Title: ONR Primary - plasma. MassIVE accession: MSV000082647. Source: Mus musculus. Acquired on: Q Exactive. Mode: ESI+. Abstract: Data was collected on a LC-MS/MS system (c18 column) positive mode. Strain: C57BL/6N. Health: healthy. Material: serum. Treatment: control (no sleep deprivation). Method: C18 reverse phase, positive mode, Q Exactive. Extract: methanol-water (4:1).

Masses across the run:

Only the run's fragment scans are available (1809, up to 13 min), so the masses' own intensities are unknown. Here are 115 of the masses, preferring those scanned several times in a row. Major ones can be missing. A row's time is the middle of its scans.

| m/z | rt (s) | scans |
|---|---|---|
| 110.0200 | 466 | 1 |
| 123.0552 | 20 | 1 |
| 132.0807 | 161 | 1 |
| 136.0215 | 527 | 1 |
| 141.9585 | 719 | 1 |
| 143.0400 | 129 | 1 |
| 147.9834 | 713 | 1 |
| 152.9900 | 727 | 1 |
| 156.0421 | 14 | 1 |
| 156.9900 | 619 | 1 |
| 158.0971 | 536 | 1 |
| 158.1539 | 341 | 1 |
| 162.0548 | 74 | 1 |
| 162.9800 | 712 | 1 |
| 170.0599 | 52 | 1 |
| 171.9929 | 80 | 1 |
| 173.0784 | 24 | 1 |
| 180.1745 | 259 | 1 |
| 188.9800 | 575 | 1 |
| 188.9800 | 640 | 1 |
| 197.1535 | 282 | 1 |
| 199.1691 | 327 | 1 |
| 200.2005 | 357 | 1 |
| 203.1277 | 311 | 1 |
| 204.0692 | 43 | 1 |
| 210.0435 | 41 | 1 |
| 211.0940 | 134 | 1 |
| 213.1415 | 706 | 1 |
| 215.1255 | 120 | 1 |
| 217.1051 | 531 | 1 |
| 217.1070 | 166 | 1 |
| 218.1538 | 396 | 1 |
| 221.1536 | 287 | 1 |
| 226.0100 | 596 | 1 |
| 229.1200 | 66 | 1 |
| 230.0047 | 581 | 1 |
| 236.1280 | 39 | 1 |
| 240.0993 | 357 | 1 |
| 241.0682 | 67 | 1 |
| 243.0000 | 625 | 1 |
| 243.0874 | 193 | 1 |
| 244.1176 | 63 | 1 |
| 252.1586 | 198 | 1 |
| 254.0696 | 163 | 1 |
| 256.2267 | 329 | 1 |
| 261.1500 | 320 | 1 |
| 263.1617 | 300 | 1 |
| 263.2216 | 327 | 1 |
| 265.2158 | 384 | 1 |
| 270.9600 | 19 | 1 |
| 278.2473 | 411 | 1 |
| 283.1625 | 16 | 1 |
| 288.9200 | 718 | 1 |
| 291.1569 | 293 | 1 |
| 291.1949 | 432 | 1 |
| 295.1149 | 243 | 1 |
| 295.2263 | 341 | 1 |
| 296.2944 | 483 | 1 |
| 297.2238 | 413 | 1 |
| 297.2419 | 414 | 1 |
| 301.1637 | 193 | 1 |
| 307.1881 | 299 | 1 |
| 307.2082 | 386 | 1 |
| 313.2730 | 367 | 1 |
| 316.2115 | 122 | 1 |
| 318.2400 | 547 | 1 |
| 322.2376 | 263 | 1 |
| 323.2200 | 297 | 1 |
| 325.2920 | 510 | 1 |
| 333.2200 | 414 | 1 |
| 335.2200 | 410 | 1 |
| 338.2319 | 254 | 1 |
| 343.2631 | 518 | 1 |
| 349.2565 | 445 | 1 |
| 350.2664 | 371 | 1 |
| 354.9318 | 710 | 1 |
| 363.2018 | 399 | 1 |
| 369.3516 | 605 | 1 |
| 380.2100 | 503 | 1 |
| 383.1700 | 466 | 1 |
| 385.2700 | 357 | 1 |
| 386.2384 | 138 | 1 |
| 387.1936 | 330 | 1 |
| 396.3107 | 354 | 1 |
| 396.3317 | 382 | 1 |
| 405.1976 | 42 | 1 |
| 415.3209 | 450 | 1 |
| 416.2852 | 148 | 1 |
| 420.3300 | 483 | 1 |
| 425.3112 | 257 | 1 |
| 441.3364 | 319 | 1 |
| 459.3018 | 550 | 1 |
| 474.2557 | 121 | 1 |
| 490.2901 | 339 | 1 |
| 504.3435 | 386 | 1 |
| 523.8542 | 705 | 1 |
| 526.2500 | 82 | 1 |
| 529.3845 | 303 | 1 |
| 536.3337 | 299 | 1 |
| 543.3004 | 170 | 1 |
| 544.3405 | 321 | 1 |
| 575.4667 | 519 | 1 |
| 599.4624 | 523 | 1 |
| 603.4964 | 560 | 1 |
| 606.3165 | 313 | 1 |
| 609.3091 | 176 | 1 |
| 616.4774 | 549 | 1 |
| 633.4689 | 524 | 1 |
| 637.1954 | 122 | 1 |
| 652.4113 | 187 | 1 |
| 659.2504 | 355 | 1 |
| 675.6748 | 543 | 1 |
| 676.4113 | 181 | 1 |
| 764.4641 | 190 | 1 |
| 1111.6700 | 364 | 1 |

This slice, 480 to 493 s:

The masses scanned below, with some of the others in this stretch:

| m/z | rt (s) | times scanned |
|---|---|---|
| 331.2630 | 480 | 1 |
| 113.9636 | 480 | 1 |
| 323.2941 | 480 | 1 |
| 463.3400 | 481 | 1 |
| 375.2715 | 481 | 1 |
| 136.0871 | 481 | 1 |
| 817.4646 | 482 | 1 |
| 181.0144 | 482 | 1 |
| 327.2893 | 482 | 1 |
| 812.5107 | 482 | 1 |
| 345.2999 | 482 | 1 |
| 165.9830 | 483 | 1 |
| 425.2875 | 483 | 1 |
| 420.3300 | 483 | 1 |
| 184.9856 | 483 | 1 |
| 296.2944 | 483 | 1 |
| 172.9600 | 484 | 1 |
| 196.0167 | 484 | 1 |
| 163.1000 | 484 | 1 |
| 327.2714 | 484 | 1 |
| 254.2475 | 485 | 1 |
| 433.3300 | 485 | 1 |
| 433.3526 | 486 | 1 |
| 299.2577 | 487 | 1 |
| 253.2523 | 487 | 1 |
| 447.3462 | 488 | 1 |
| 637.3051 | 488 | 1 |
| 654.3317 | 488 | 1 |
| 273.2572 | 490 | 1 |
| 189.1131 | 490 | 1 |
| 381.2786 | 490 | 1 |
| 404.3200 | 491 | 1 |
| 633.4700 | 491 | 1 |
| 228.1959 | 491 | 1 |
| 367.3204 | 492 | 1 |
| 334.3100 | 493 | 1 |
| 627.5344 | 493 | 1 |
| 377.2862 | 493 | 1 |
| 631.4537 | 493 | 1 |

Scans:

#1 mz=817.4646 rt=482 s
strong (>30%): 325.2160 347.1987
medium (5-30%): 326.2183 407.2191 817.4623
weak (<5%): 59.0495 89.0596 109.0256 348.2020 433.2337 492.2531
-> Tentatively CC(C)(C)c1cc(C(C)(CC(=O)OCCOC(=O)CC(C)(c2ccc(O)c(C(C)(C)C)c2)c2ccc(O)c(C(C)(C)C)c2)c2ccc(O)c(C(C)(C)C)c2)ccc1O (C50H66O8, [M+Na]+).
Ranked candidates for C50H66O8 [M+Na]+: CC(C)(C)c1cc(C(C)(CC(=O)OCCOC(=O)CC(C)(c2ccc(O)c(C(C)(C)C)c2)c2ccc(O)c(C(C)(C)C)c2)c2ccc(O)c(C(C)(C)C)c2)ccc1O, p=0.51; CC(C)(C)c1cc(O)ccc1C(C)(CC(=O)OCCOC(=O)CC(C)(c1ccc(O)cc1C(C)(C)C)c1ccc(O)cc1C(C)(C)C)c1ccc(O)cc1C(C)(C)C, p=0.08; none of these, p=0.41
Assigned peaks: 817.4623 C50H66NaO8+ (precursor); 407.2191 C24H32NaO4+; 347.1987 C22H28NaO2+; 325.2160 C22H29O2+

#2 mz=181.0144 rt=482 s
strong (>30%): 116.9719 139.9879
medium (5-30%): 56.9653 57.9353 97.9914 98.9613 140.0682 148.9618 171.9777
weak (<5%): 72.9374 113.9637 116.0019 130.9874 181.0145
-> Likely inorganic or metal-containing ion.

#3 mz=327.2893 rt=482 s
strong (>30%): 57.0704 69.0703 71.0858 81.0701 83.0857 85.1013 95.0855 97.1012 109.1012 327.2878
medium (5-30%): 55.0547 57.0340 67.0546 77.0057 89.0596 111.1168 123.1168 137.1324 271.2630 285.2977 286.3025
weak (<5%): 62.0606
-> Ion formula C20H39O3+; adduct and structure open. Class: Glycerolipids.
Assigned peaks: 327.2878 C20H39O3+ (precursor); 271.2630 C17H35O2+ loss of C3H4O; 137.1324 C10H17+; 123.1168 C9H15+; 111.1168 C8H15+; 109.1012 C8H13+; 97.1012 C7H13+; 95.0855 C7H11+; 85.1013 C6H13+; 83.0857 C6H11+; 81.0701 C6H9+; 71.0858 C5H11+; 69.0703 C5H9+; 67.0546 C5H7+; 57.0704 C4H9+; 57.0340 C3H5O+; 55.0547 C4H7+

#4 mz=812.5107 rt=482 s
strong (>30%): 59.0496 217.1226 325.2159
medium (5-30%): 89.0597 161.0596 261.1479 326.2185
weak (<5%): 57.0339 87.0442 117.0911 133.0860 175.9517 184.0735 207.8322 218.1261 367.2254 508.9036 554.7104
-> Elutes with scan 1, and the two masses fit one molecule, C50H66O8, as [M+Na]+ there and [M+NH4]+ here. Likely CC(C)(C)c1cc(C(C)(CC(=O)OCCOC(=O)CC(C)(c2ccc(O)c(C(C)(C)C)c2)c2ccc(O)c(C(C)(C)C)c2)c2ccc(O)c(C(C)(C)C)c2)ccc1O (C50H66O8, [M+NH4]+).
Ranked candidates for C50H66O8 [M+NH4]+: CC(C)(C)c1cc(C(C)(CC(=O)OCCOC(=O)CC(C)(c2ccc(O)c(C(C)(C)C)c2)c2ccc(O)c(C(C)(C)C)c2)c2ccc(O)c(C(C)(C)C)c2)ccc1O, p=0.70; none of these, p=0.30
Assigned peaks: 325.2159 C22H29O2+; 261.1479 C16H21O3+; 217.1226 C14H17O2+; 161.0596 C10H9O2+; 117.0911 C6H13O2+; 59.0496 C3H7O+; 57.0339 C3H5O+

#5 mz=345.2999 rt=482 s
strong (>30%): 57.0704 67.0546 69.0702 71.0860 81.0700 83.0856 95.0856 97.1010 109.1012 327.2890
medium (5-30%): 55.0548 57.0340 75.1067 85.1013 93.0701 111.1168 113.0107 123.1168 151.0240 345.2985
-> Likely the lipid MG 17:0 (C20H40O4, [M+H]+).
Assigned peaks: 345.2985 C20H41O4+ (precursor); 327.2890 C20H39O3+ loss of H2O; 123.1168 C9H15+; 111.1168 C8H15+; 109.1012 C8H13+; 97.1010 C7H13+; 95.0856 C7H11+; 93.0701 C7H9+; 85.1013 C6H13+; 83.0856 C6H11+; 81.0700 C6H9+; 71.0860 C5H11+; 69.0702 C5H9+; 67.0546 C5H7+; 57.0704 C4H9+; 57.0340 C3H5O+; 55.0548 C4H7+

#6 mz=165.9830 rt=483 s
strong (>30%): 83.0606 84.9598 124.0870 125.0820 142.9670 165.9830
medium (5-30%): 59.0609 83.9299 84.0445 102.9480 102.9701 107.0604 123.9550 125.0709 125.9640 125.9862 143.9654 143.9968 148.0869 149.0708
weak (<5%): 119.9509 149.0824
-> Formula: undetermined. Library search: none.

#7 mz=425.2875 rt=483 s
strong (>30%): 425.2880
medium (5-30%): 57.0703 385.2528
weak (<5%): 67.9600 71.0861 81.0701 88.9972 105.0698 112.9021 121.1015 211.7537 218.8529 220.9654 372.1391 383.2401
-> Ion formula C22H42NaO6+; adduct and structure open. This ion alone may not settle the call.

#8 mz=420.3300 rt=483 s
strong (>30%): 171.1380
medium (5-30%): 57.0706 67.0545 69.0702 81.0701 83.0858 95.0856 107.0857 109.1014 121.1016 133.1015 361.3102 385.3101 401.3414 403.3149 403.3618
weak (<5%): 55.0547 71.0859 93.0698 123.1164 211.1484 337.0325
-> Likely Triethylene glycol bis(2-ethylhexanoate), CCCCC(CC)C(=O)OCCOCCOCCOC(=O)C(CC)CCCC (C22H42O6, [M+NH4]+). A better scan would help confirm this.
Ranked candidates for C22H42O6 [M+NH4]+: Triethylene glycol bis(2-ethylhexanoate), CCCCC(CC)C(=O)OCCOCCOCCOC(=O)C(CC)CCCC, p=0.71; none of these, p=0.29
Assigned peaks: 171.1380 C10H19O2+; 133.1015 C10H13+; 123.1164 C9H15+; 121.1016 C9H13+; 109.1014 C8H13+; 107.0857 C8H11+; 95.0856 C7H11+; 93.0698 C7H9+; 83.0858 C6H11+; 81.0701 C6H9+; 69.0702 C5H9+; 67.0545 C5H7+; 57.0706 C4H9+; 55.0547 C4H7+

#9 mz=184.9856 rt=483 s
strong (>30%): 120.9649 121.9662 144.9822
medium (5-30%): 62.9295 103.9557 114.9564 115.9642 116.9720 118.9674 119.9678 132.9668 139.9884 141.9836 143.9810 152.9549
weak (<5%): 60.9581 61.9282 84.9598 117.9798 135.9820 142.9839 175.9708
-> Likely inorganic or metal-containing ion.

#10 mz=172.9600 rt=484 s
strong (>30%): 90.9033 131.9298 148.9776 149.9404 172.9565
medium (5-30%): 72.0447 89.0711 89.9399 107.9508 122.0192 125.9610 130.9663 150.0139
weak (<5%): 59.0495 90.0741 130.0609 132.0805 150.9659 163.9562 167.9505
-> Likely inorganic or metal-containing ion.

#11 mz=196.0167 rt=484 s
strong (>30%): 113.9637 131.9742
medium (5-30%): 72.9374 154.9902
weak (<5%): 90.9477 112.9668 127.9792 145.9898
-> Likely inorganic or metal-containing ion.

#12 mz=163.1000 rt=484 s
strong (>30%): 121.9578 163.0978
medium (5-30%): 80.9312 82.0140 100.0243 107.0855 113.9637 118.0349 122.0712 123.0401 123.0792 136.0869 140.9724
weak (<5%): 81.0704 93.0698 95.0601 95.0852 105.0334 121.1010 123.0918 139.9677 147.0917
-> Fragments with one fitting formula: 121.1010 C9H13+, 107.0855 C8H11+, 95.0852 C7H11+, 93.0698 C7H9+. Formula: undetermined. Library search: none.

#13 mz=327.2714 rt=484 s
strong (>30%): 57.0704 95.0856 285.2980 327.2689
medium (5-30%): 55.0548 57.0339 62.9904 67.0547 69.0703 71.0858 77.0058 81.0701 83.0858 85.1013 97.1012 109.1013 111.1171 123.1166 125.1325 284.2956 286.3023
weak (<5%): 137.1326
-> Fragments with one fitting formula: 137.1326 C10H17+, 125.1325 C9H17+, 123.1166 C9H15+, 111.1171 C8H15+, 109.1013 C8H13+, 97.1012 C7H13+, 95.0856 C7H11+, 85.1013 C6H13+, 83.0858 C6H11+, 81.0701 C6H9+, 71.0858 C5H11+, 69.0703 C5H9+, 67.0547 C5H7+, 57.0704 C4H9+, 57.0339 C3H5O+, 55.0548 C4H7+. Formula: undetermined. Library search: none.

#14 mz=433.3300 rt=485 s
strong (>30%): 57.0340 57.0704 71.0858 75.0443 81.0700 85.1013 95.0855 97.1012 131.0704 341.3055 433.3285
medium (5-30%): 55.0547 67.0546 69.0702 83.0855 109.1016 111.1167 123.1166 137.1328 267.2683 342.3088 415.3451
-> Formula candidates: C27H45O4+, score 0.68. If C27H45O4+: assigned ions: 341.3055 C21H41O3+, 267.2683 C18H35O+, 137.1328 C10H17+, 131.0704 C6H11O3+, 123.1166 C9H15+, 111.1167 C8H15+, 109.1016 C8H13+, 97.1012 C7H13+, 95.0855 C7H11+, 85.1013 C6H13+, 83.0855 C6H11+, 81.0700 C6H9+, 75.0443 C3H7O2+, 71.0858 C5H11+, 69.0702 C5H9+, 67.0546 C5H7+, 57.0704 C4H9+, 57.0340 C3H5O+, 55.0547 C4H7+. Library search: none.

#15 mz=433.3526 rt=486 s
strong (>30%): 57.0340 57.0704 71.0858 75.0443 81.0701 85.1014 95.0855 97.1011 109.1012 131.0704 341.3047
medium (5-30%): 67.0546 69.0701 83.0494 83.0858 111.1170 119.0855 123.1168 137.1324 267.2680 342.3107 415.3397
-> [M+H]+ of C24H48O6; a weak lead is 3-(2,3-Dihydroxypropoxy)-2-hydroxypropyl stearate, CCCCCCCCCCCCCCCCCC(=O)OCC(O)COCC(O)CO or something close to it. Class: Glycerolipids.
Assigned peaks: 341.3047 C21H41O3+ loss of C3H8O3; 267.2680 C18H35O+; 137.1324 C10H17+; 131.0704 C6H11O3+; 123.1168 C9H15+; 119.0855 C9H11+; 111.1170 C8H15+; 109.1012 C8H13+; 97.1011 C7H13+; 95.0855 C7H11+; 85.1014 C6H13+; 83.0858 C6H11+; 83.0494 C5H7O+; 81.0701 C6H9+; 75.0443 C3H7O2+; 71.0858 C5H11+; 69.0701 C5H9+; 67.0546 C5H7+; 57.0704 C4H9+; 57.0340 C3H5O+

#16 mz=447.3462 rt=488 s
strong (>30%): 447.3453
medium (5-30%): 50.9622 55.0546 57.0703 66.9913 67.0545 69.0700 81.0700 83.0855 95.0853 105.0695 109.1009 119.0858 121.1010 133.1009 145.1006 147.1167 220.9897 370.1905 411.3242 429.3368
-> Ion formula C28H47O4+; adduct and structure open.
Assigned peaks: 447.3453 C28H47O4+ (precursor); 429.3368 C28H45O3+ loss of H2O; 411.3242 C28H43O2+ loss of 2 H2O; 147.1167 C11H15+; 145.1006 C11H13+; 133.1009 C10H13+; 121.1010 C9H13+; 119.0858 C9H11+; 109.1009 C8H13+; 105.0695 C8H9+; 95.0853 C7H11+; 83.0855 C6H11+; 81.0700 C6H9+; 69.0700 C5H9+; 67.0545 C5H7+; 57.0703 C4H9+; 55.0546 C4H7+

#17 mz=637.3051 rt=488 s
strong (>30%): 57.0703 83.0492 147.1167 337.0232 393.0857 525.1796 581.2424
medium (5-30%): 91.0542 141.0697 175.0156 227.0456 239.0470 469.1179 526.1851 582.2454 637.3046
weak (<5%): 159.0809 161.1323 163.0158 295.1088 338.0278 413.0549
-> Best ion formula, uncertain: C33H51O8P2+.
Ranked candidates for C33H50O8P2 [M+H]+: CC(C)(C)c1ccc(OP2(=O)OCC3(CO2)COP(=O)(Oc2ccc(C(C)(C)C)cc2C(C)(C)C)OC3)c(C(C)(C)C)c1, p=0.49; none of these, p=0.51
Assigned peaks: 637.3046 C33H51O8P2+ (precursor); 581.2424 C29H43O8P2+ loss of C4H8; 525.1796 C25H35O8P2+; 469.1179 C21H27O8P2+; 413.0549 C17H19O8P2+; 393.0857 C15H23O8P2+; 337.0232 C11H15O8P2+; 295.1088 C15H20O4P+; 239.0470 C11H12O4P+; 175.0156 C6H8O4P+; 163.0158 C5H8O4P+; 161.1323 C12H17+; 159.0809 C11H11O+; 147.1167 C11H15+; 141.0697 C11H9+; 91.0542 C7H7+; 83.0492 C5H7O+; 57.0703 C4H9+

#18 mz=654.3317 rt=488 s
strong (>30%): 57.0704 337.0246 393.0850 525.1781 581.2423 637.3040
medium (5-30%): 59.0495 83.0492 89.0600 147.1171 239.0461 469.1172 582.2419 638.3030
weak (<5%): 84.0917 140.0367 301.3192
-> Tentatively CC(C)(C)c1ccc(OP2(=O)OCC3(CO2)COP(=O)(Oc2ccc(C(C)(C)C)cc2C(C)(C)C)OC3)c(C(C)(C)C)c1 (C33H50O8P2, [M+NH4]+).
Ranked candidates for C33H50O8P2 [M+NH4]+: CC(C)(C)c1ccc(OP2(=O)OCC3(CO2)COP(=O)(Oc2ccc(C(C)(C)C)cc2C(C)(C)C)OC3)c(C(C)(C)C)c1, p=0.64; none of these, p=0.36
Assigned peaks: 638.3030 C32H50NO8P2+ loss of CH4; 637.3040 C33H51O8P2+ loss of NH3; 581.2423 C29H43O8P2+ loss of C4H11N; 525.1781 C25H35O8P2+; 469.1172 C21H27O8P2+; 393.0850 C15H23O8P2+; 337.0246 C11H15O8P2+; 239.0461 C11H12O4P+; 147.1171 C11H15+; 83.0492 C5H7O+; 59.0495 C3H7O+; 57.0704 C4H9+

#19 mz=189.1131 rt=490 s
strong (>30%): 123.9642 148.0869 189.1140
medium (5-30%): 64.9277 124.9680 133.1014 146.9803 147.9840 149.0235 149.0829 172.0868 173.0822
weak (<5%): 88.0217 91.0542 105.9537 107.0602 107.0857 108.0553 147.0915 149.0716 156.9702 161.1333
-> Ion formula C10H13N4+; adduct and structure open. Possibly formed in the source.

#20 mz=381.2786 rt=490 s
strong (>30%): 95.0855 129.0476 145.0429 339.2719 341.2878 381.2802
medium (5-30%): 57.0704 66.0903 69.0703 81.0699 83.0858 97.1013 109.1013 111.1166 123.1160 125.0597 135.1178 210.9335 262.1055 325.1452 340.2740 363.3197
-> Fragments with one fitting formula: 125.0597 C7H9O2+, 111.1166 C8H15+, 109.1013 C8H13+, 97.1013 C7H13+, 95.0855 C7H11+, 83.0858 C6H11+, 81.0699 C6H9+, 69.0703 C5H9+, 57.0704 C4H9+. Formula: undetermined. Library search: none.

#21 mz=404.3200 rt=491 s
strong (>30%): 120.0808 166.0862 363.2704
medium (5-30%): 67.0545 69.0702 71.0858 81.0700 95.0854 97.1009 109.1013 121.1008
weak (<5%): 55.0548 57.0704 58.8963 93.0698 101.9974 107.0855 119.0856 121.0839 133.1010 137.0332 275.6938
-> Fragments with one fitting formula: 121.1008 C9H13+, 120.0808 C8H10N+, 109.1013 C8H13+, 97.1009 C7H13+, 95.0854 C7H11+, 81.0700 C6H9+, 71.0858 C5H11+, 69.0702 C5H9+, 67.0545 C5H7+. Often a marker: 120.0808 (phenylalanine immonium); isomers are possible. Formula: undetermined. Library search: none.

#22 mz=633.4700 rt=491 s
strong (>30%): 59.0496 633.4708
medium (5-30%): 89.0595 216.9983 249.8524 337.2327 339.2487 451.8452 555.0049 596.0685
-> Fragments with one fitting formula: 89.0595 C4H9O2+, 59.0496 C3H7O+. Often a marker: 89.0595 (polyethylene glycol unit); isomers are possible. Formula: undetermined. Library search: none.

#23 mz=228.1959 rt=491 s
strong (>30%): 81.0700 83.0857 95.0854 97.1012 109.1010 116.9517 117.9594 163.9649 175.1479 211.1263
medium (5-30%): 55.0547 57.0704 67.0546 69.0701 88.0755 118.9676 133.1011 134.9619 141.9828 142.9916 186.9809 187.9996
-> Best ion formula, uncertain: C13H26NO2+.

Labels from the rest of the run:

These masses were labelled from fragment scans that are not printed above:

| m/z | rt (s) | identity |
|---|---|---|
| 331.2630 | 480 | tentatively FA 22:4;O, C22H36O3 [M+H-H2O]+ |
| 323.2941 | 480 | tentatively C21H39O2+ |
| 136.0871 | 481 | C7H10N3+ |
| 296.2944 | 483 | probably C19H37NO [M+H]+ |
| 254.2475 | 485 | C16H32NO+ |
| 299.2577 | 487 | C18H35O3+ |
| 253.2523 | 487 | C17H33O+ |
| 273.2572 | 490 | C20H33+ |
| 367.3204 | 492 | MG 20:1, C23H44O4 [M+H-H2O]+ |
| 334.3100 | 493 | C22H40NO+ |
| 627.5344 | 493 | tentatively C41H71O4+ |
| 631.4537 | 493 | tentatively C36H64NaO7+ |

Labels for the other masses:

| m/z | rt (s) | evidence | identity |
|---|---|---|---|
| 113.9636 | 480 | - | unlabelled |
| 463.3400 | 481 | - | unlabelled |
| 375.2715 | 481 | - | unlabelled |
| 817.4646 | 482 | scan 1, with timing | probably [M+Na]+ of the molecule that gives 812.5107 (C50H66O8), usually a lab contaminant |
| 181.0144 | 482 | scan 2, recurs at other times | probably an inorganic or metal-containing ion (perhaps background, or a peak's tail) |
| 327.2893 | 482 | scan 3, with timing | probably [M+H-H2O]+ of the molecule that gives 345.2999 (likely MG 17:0) |
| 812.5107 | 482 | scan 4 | likely CC(C)(C)c1cc(C(C)(CC(=O)OCCOC(=O)CC(C)(c2ccc(O)c(C(C)(C)C)c2)c2ccc(O)c(C(C)(C)C)c2)c2ccc(O)c(C(C)(C)C)c2)ccc1O, C50H66O8 [M+NH4]+, usually a lab contaminant |
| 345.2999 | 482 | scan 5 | likely MG 17:0, C20H40O4 [M+H]+ |
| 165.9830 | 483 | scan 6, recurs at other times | unlabelled (perhaps background, or a peak's tail) |
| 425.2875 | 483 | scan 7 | probably C22H42NaO6+ |
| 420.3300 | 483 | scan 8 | likely Triethylene glycol bis(2-ethylhexanoate), C22H42O6 [M+NH4]+, usually a lab contaminant |
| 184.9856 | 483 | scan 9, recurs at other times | probably an inorganic or metal-containing ion (perhaps background, or a peak's tail) |
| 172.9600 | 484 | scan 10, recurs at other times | probably an inorganic or metal-containing ion (perhaps background, or a peak's tail) |
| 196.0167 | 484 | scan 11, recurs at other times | probably an inorganic or metal-containing ion (perhaps background, or a peak's tail) |
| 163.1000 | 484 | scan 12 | unlabelled |
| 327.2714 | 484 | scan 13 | unlabelled |
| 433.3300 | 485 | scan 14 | unlabelled |
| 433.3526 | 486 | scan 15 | tentatively 3-(2,3-Dihydroxypropoxy)-2-hydroxypropyl stearate or an isomer, C24H48O6 [M+H]+, usually a lab contaminant |
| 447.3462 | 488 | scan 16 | C28H47O4+ |
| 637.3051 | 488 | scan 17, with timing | probably [M+H]+ of the molecule that gives 654.3317 (C33H50O8P2), usually a lab contaminant |
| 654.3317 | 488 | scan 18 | tentatively CC(C)(C)c1ccc(OP2(=O)OCC3(CO2)COP(=O)(Oc2ccc(C(C)(C)C)cc2C(C)(C)C)OC3)c(C(C)(C)C)c1, C33H50O8P2 [M+NH4]+, usually a lab contaminant |
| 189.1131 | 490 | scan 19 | probably C10H13N4+ |
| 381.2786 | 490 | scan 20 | unlabelled |
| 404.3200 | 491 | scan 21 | unlabelled |
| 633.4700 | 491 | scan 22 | unlabelled |
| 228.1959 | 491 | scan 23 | tentatively C13H26NO2+ |
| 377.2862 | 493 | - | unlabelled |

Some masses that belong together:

- At 482 s, 2 masses probably come from one molecule, likely CC(C)(C)c1cc(C(C)(CC(=O)OCCOC(=O)CC(C)(c2ccc(O)c(C(C)(C)C)c2)c2ccc(O)c(C(C)(C)C)c2)c2ccc(O)c(C(C)(C)C)c2)ccc1O (C50H66O8), usually a lab contaminant: 812.5107 [M+NH4]+ and 817.4646 [M+Na]+.
- At 482 s, 2 masses probably come from one molecule, likely MG 17:0 (C20H40O4): 345.2999 [M+H]+ and 327.2893 [M+H-H2O]+.
- At 488 s, 2 masses probably come from one molecule, tentatively CC(C)(C)c1ccc(OP2(=O)OCC3(CO2)COP(=O)(Oc2ccc(C(C)(C)C)cc2C(C)(C)C)OC3)c(C(C)(C)C)c1 (C33H50O8P2), usually a lab contaminant: 654.3317 [M+NH4]+ and 637.3051 [M+H]+.